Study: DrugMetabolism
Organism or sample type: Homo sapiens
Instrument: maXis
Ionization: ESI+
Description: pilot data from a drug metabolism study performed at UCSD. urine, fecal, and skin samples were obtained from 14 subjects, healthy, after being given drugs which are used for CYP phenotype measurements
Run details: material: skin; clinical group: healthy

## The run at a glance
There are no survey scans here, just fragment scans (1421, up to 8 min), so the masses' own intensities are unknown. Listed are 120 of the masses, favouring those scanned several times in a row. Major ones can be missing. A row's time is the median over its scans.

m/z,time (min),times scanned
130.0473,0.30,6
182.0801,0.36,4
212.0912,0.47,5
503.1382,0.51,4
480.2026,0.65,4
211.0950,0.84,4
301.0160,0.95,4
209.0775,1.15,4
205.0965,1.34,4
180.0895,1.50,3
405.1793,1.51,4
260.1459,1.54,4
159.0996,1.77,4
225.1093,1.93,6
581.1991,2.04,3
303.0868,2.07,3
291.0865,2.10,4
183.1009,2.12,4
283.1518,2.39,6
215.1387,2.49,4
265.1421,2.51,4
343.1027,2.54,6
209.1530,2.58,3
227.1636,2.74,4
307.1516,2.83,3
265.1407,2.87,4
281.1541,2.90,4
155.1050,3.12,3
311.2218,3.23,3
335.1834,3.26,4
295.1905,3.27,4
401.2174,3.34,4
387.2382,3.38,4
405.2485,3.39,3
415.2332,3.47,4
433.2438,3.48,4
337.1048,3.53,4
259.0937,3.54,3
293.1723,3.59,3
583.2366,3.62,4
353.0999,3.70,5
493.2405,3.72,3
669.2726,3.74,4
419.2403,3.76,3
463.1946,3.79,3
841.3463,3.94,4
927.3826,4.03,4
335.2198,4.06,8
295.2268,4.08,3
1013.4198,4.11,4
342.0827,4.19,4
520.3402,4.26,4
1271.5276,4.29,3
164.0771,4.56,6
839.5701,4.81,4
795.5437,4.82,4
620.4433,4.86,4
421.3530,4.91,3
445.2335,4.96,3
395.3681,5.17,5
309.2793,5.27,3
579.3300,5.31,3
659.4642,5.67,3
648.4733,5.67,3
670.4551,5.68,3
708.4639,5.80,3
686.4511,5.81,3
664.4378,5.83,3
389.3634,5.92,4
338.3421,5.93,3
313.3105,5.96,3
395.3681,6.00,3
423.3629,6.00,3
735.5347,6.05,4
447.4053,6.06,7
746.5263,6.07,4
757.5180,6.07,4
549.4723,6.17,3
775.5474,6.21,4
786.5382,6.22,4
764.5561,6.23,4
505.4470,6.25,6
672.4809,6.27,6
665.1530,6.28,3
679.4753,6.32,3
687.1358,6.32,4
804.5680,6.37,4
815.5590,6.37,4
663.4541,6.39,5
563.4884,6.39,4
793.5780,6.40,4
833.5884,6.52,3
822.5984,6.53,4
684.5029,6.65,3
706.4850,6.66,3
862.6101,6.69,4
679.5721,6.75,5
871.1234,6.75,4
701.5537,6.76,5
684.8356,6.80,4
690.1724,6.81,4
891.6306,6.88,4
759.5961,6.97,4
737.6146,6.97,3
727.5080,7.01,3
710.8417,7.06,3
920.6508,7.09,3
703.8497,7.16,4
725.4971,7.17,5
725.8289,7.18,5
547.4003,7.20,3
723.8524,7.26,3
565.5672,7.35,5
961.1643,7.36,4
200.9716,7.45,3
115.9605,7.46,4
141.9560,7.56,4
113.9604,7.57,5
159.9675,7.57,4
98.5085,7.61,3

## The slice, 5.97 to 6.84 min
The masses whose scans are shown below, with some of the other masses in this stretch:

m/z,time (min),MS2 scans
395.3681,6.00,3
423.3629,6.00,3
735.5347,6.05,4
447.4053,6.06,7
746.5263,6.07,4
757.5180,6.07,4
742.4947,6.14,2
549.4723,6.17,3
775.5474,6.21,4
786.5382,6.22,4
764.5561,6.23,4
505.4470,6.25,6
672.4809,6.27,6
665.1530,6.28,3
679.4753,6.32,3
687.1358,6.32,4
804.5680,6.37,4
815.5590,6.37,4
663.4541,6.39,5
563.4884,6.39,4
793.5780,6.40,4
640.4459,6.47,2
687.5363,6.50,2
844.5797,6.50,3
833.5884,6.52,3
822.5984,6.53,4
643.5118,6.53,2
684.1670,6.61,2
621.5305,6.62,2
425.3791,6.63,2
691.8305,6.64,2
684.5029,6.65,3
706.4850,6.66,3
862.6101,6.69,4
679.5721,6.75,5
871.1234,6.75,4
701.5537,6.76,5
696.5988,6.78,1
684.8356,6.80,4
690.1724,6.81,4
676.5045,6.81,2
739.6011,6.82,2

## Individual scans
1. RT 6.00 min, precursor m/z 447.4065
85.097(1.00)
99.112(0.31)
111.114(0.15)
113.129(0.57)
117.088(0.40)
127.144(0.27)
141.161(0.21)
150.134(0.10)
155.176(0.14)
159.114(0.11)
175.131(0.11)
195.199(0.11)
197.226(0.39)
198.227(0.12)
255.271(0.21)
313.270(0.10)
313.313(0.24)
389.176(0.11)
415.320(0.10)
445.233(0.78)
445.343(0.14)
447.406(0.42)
Tentative composition C26H55O5+. This scan alone may not settle the call. Some main peaks are unassigned, so the spectrum may be mixed.

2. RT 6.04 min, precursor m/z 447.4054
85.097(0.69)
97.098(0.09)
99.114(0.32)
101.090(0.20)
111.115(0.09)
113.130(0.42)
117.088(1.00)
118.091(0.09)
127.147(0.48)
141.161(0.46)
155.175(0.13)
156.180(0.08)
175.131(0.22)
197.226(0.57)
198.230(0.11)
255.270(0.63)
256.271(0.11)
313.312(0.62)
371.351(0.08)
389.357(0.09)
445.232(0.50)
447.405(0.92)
Ion C26H55O5+, likely [M+H]+ of C26H54O5; structure open. Some main peaks are unassigned, so the spectrum may be mixed.

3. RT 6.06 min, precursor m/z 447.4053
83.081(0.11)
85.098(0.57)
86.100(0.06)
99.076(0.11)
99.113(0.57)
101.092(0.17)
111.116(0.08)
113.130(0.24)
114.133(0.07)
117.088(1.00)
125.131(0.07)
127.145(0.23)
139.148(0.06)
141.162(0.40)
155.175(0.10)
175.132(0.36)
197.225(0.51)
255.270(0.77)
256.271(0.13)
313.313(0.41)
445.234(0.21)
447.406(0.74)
Tentative composition C26H55O5+. This scan alone may not settle the call. Some main peaks are unassigned, so the spectrum may be mixed.

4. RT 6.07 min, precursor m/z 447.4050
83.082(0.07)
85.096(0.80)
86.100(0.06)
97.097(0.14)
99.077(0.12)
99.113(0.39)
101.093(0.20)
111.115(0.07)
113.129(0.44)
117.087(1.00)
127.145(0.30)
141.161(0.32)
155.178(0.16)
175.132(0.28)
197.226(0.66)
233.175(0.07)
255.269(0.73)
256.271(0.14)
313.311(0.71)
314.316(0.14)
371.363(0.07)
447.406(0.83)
Ion C26H55O5+, likely [M+H]+ of C26H54O5; structure open.

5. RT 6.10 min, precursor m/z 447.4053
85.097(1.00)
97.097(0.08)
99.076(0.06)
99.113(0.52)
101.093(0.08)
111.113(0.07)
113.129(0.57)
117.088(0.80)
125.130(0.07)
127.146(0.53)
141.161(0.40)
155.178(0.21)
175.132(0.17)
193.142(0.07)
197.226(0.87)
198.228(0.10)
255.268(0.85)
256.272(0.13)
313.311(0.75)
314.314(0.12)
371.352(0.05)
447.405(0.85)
Ion C26H55O5+, likely [M+H]+ of C26H54O5; structure open. Some main peaks are unassigned, so the spectrum may be mixed.

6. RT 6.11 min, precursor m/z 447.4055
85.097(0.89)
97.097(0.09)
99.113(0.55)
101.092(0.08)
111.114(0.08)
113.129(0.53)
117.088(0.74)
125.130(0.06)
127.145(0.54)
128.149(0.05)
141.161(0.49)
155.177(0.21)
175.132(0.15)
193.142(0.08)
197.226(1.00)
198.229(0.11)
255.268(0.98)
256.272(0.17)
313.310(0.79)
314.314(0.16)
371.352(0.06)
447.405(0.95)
Ion C26H55O5+, likely [M+H]+ of C26H54O5; structure open.

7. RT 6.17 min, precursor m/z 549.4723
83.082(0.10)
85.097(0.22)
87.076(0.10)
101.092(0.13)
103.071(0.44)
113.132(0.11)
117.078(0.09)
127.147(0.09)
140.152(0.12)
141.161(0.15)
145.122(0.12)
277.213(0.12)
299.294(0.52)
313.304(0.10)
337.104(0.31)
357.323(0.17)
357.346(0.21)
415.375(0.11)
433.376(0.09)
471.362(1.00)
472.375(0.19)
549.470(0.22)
Small ions: 127.147 C9H19+, 113.132 C8H17+.

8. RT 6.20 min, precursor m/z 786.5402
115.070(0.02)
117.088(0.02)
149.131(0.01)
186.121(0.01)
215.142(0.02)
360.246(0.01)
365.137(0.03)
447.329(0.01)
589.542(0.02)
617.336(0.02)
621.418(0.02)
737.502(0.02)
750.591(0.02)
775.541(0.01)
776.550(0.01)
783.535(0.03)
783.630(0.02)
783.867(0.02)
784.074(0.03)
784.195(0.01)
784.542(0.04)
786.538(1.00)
Tentative composition C46H77NO7P+. This ion alone may not settle the call.

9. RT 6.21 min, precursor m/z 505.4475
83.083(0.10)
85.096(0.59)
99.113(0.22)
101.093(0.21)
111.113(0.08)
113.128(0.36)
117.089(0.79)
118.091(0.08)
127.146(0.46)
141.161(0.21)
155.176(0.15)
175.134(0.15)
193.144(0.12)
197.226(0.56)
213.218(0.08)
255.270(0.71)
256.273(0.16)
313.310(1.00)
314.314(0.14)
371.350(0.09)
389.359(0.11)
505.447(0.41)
Tentative composition C29H61O6+. (p = 0.55).
Peaks: 117.089 = C6H13O2+ | 127.146 = C9H19+ | 141.161 = C10H21+ | 175.134 = C9H19O3+ | 193.144 = C9H21O4+ | 197.226 = C14H29+ | 255.270 = C17H35O+ | 313.310 = C20H41O2+ (C9H20O4 lost) | 371.350 = C23H47O3+ (C6H14O3 lost) | 389.359 = C23H49O4+ (C6H12O2 lost) | 505.447 = precursor
Candidates for C29H60O6 [M+H]+, with the chance of each: CCCCCCCCCCCCCCOCC(C)OCC(C)OCC(C)OCC(C)OCC(C)O (in silico): 14% | none of these: 86%

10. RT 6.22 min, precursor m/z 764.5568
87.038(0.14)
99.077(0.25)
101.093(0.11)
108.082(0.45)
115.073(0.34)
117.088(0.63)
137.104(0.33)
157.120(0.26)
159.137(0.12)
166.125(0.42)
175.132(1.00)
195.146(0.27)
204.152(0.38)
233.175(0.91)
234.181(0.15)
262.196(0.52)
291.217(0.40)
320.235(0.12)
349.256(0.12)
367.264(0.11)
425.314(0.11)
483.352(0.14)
Tentative composition C42H79NNaO9+. This ion alone may not settle the call.

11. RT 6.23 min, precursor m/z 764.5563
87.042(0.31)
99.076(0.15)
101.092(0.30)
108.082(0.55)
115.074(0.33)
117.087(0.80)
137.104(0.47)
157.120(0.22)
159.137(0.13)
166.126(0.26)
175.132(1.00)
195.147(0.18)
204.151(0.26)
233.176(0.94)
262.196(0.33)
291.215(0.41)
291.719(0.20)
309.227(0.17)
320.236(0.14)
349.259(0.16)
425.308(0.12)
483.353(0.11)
Probably HexCer 36:2;O3, C42H79NO9, as [M+Na]+. This ion alone may not settle the call. (p = 0.76).
Peaks: 115.074 = C6H11O2+ | 157.120 = C9H17O2+ | 159.137 = C9H19O2+ | 175.132 = C9H19O3+ | 291.215 = C15H31O5+ | 309.227 = C15H33O6+ | 349.259 = C18H37O6+ | 425.308 = C21H45O8+

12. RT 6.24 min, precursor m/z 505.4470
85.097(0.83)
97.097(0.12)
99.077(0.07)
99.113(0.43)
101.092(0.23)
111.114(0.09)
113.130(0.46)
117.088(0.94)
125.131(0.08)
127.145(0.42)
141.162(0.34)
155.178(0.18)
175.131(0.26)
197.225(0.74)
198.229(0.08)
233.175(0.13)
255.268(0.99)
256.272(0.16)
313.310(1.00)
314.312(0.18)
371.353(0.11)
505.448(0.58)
Tentative composition C29H61O6+.

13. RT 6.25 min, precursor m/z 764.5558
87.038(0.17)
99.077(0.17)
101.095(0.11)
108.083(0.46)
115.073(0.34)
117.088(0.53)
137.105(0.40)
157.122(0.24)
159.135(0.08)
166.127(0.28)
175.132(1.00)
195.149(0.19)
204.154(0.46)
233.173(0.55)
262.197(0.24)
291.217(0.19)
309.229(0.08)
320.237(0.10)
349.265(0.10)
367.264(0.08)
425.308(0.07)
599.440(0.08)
Ion formula C42H79NNaO9+; adduct and structure open. This ion alone may not settle the call. Some main peaks are unassigned, so the spectrum may be mixed.

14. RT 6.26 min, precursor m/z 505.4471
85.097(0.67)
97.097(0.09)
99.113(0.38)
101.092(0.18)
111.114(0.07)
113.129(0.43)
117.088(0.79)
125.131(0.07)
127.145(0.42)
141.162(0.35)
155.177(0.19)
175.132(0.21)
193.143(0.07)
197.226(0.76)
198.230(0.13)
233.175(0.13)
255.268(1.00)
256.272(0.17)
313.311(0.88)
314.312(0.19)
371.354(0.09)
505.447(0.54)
Tentative composition C29H61O6+. (p = 0.55).
Peaks: 125.131 = C9H17+ | 141.162 = C10H21+ | 155.177 = C11H23+ | 175.132 = C9H19O3+ | 193.143 = C9H21O4+ | 197.226 = C14H29+ | 233.175 = C12H25O4+ | 255.268 = C17H35O+ | 313.311 = C20H41O2+ (C9H20O4 lost) | 371.354 = C23H47O3+ (C6H14O3 lost) | 505.447 = precursor
Candidates for C29H60O6 [M+H]+, with the chance of each: CCCCCCCCCCCCCCOCC(C)OCC(C)OCC(C)OCC(C)OCC(C)O (in silico): 14% | none of these: 86%

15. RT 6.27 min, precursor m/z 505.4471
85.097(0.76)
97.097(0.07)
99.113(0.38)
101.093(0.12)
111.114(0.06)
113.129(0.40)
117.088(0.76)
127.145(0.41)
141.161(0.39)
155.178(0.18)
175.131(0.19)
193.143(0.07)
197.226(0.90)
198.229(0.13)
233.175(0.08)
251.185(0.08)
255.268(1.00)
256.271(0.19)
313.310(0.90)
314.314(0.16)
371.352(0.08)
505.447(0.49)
Tentative composition C29H61O6+. (p = 0.55).
Peaks: 141.161 = C10H21+ | 155.178 = C11H23+ | 175.131 = C9H19O3+ | 193.143 = C9H21O4+ | 197.226 = C14H29+ | 233.175 = C12H25O4+ | 251.185 = C12H27O5+ | 255.268 = C17H35O+ | 313.310 = C20H41O2+ (C9H20O4 lost) | 371.352 = C23H47O3+ (C6H14O3 lost) | 505.447 = precursor
Candidates for C29H60O6 [M+H]+, with the chance of each: CCCCCCCCCCCCCCOCC(C)OCC(C)OCC(C)OCC(C)OCC(C)O (in silico): 14% | none of these: 86%

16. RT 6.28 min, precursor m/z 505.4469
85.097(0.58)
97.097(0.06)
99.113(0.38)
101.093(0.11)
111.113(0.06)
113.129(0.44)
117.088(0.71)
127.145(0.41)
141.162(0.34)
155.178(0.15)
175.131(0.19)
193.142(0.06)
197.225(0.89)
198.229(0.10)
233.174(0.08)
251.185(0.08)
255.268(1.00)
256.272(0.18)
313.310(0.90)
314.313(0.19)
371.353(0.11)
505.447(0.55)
Tentative composition C29H61O6+. (p = 0.55).
Peaks: 141.162 = C10H21+ | 155.178 = C11H23+ | 175.131 = C9H19O3+ | 193.142 = C9H21O4+ | 197.225 = C14H29+ | 233.174 = C12H25O4+ | 251.185 = C12H27O5+ | 255.268 = C17H35O+ | 313.310 = C20H41O2+ (C9H20O4 lost) | 371.353 = C23H47O3+ (C6H14O3 lost) | 505.447 = precursor
Candidates for C29H60O6 [M+H]+, with the chance of each: CCCCCCCCCCCCCCOCC(C)OCC(C)OCC(C)OCC(C)OCC(C)O (in silico): 14% | none of these: 86%

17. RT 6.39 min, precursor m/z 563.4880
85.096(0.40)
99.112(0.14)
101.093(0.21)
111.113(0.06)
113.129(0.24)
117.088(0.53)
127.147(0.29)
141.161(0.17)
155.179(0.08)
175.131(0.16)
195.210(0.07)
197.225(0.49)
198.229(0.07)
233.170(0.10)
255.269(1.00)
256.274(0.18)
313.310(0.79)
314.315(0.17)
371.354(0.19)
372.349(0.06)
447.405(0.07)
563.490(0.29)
Ion C32H67O7+, likely [M+H]+ of C32H66O7; structure open. (p = 0.93).
Peaks: 127.147 = C9H19+ | 155.179 = C11H23+ | 175.131 = C9H19O3+ | 195.210 = C14H27+ | 197.225 = C14H29+ | 255.269 = C17H35O+ | 313.310 = C20H41O2+ | 371.354 = C23H47O3+ (C9H20O4 lost) | 447.405 = C26H55O5+ (C6H12O2 lost) | 563.490 = precursor
Candidates for C32H66O7 [M+H]+, with the chance of each: CCCCCCCCCCCCCCOCC(C)OCC(C)OCC(C)OCC(C)OCC(C)OCC(C)O (in silico): 19% | none of these: 81%

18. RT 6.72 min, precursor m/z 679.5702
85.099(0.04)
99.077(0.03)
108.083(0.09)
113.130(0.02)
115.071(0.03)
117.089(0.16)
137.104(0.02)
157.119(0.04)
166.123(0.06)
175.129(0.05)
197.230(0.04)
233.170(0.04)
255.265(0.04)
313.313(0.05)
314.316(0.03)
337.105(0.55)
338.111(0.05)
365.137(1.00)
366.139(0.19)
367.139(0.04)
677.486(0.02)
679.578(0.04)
Tentative composition C38H79O9+.

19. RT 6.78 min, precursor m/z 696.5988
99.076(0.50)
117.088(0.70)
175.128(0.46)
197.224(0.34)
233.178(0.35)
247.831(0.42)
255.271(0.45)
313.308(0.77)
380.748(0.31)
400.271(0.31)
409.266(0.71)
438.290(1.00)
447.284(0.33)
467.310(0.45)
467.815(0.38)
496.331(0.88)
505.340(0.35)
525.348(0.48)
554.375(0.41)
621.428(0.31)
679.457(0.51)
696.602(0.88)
Tentative composition C38H82NO9+. This ion alone may not settle the call. Some main peaks are unassigned, so the spectrum may be mixed.

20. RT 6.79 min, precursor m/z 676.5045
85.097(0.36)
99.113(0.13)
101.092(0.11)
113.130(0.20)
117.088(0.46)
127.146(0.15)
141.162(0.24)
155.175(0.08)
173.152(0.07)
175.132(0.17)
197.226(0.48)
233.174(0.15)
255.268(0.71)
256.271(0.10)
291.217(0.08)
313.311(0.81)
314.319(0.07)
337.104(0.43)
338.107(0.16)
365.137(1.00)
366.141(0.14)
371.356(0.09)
Small ions: 141.162 C10H21+, 127.146 C9H19+.

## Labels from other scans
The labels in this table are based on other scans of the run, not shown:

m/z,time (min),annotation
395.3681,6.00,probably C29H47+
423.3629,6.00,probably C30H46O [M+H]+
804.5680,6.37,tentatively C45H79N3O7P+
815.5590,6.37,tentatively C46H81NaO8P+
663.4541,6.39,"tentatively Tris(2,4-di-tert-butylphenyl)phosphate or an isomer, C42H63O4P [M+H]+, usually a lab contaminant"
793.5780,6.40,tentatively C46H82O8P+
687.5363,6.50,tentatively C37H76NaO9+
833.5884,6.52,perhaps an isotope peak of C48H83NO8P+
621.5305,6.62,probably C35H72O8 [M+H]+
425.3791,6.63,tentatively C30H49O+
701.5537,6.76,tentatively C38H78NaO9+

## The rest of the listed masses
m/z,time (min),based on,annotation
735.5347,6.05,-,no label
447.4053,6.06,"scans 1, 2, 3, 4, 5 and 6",probably C26H54O5 [M+H]+ (the spectrum may be mixed)
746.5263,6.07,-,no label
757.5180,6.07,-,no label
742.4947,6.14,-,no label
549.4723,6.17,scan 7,no label
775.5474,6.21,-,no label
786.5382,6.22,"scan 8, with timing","tentatively C46H77NO7P+, though it may just be [M+2Na-H]+ of the molecule that gives 764.5561 (likely HexCer 36:2;O3)"
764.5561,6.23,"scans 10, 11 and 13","likely HexCer 36:2;O3, C42H79NO9 [M+Na]+"
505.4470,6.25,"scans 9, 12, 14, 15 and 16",tentatively C29H61O6+
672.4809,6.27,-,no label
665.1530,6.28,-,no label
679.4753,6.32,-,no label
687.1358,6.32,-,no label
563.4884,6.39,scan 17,probably C32H66O7 [M+H]+
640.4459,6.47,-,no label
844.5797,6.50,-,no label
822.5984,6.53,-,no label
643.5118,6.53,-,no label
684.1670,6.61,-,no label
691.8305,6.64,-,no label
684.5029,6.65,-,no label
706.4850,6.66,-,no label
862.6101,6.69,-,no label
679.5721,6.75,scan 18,tentatively C38H79O9+
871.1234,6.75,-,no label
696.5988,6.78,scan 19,tentatively C38H82NO9+ (the spectrum may be mixed)
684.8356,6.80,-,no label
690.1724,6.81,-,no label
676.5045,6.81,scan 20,no label
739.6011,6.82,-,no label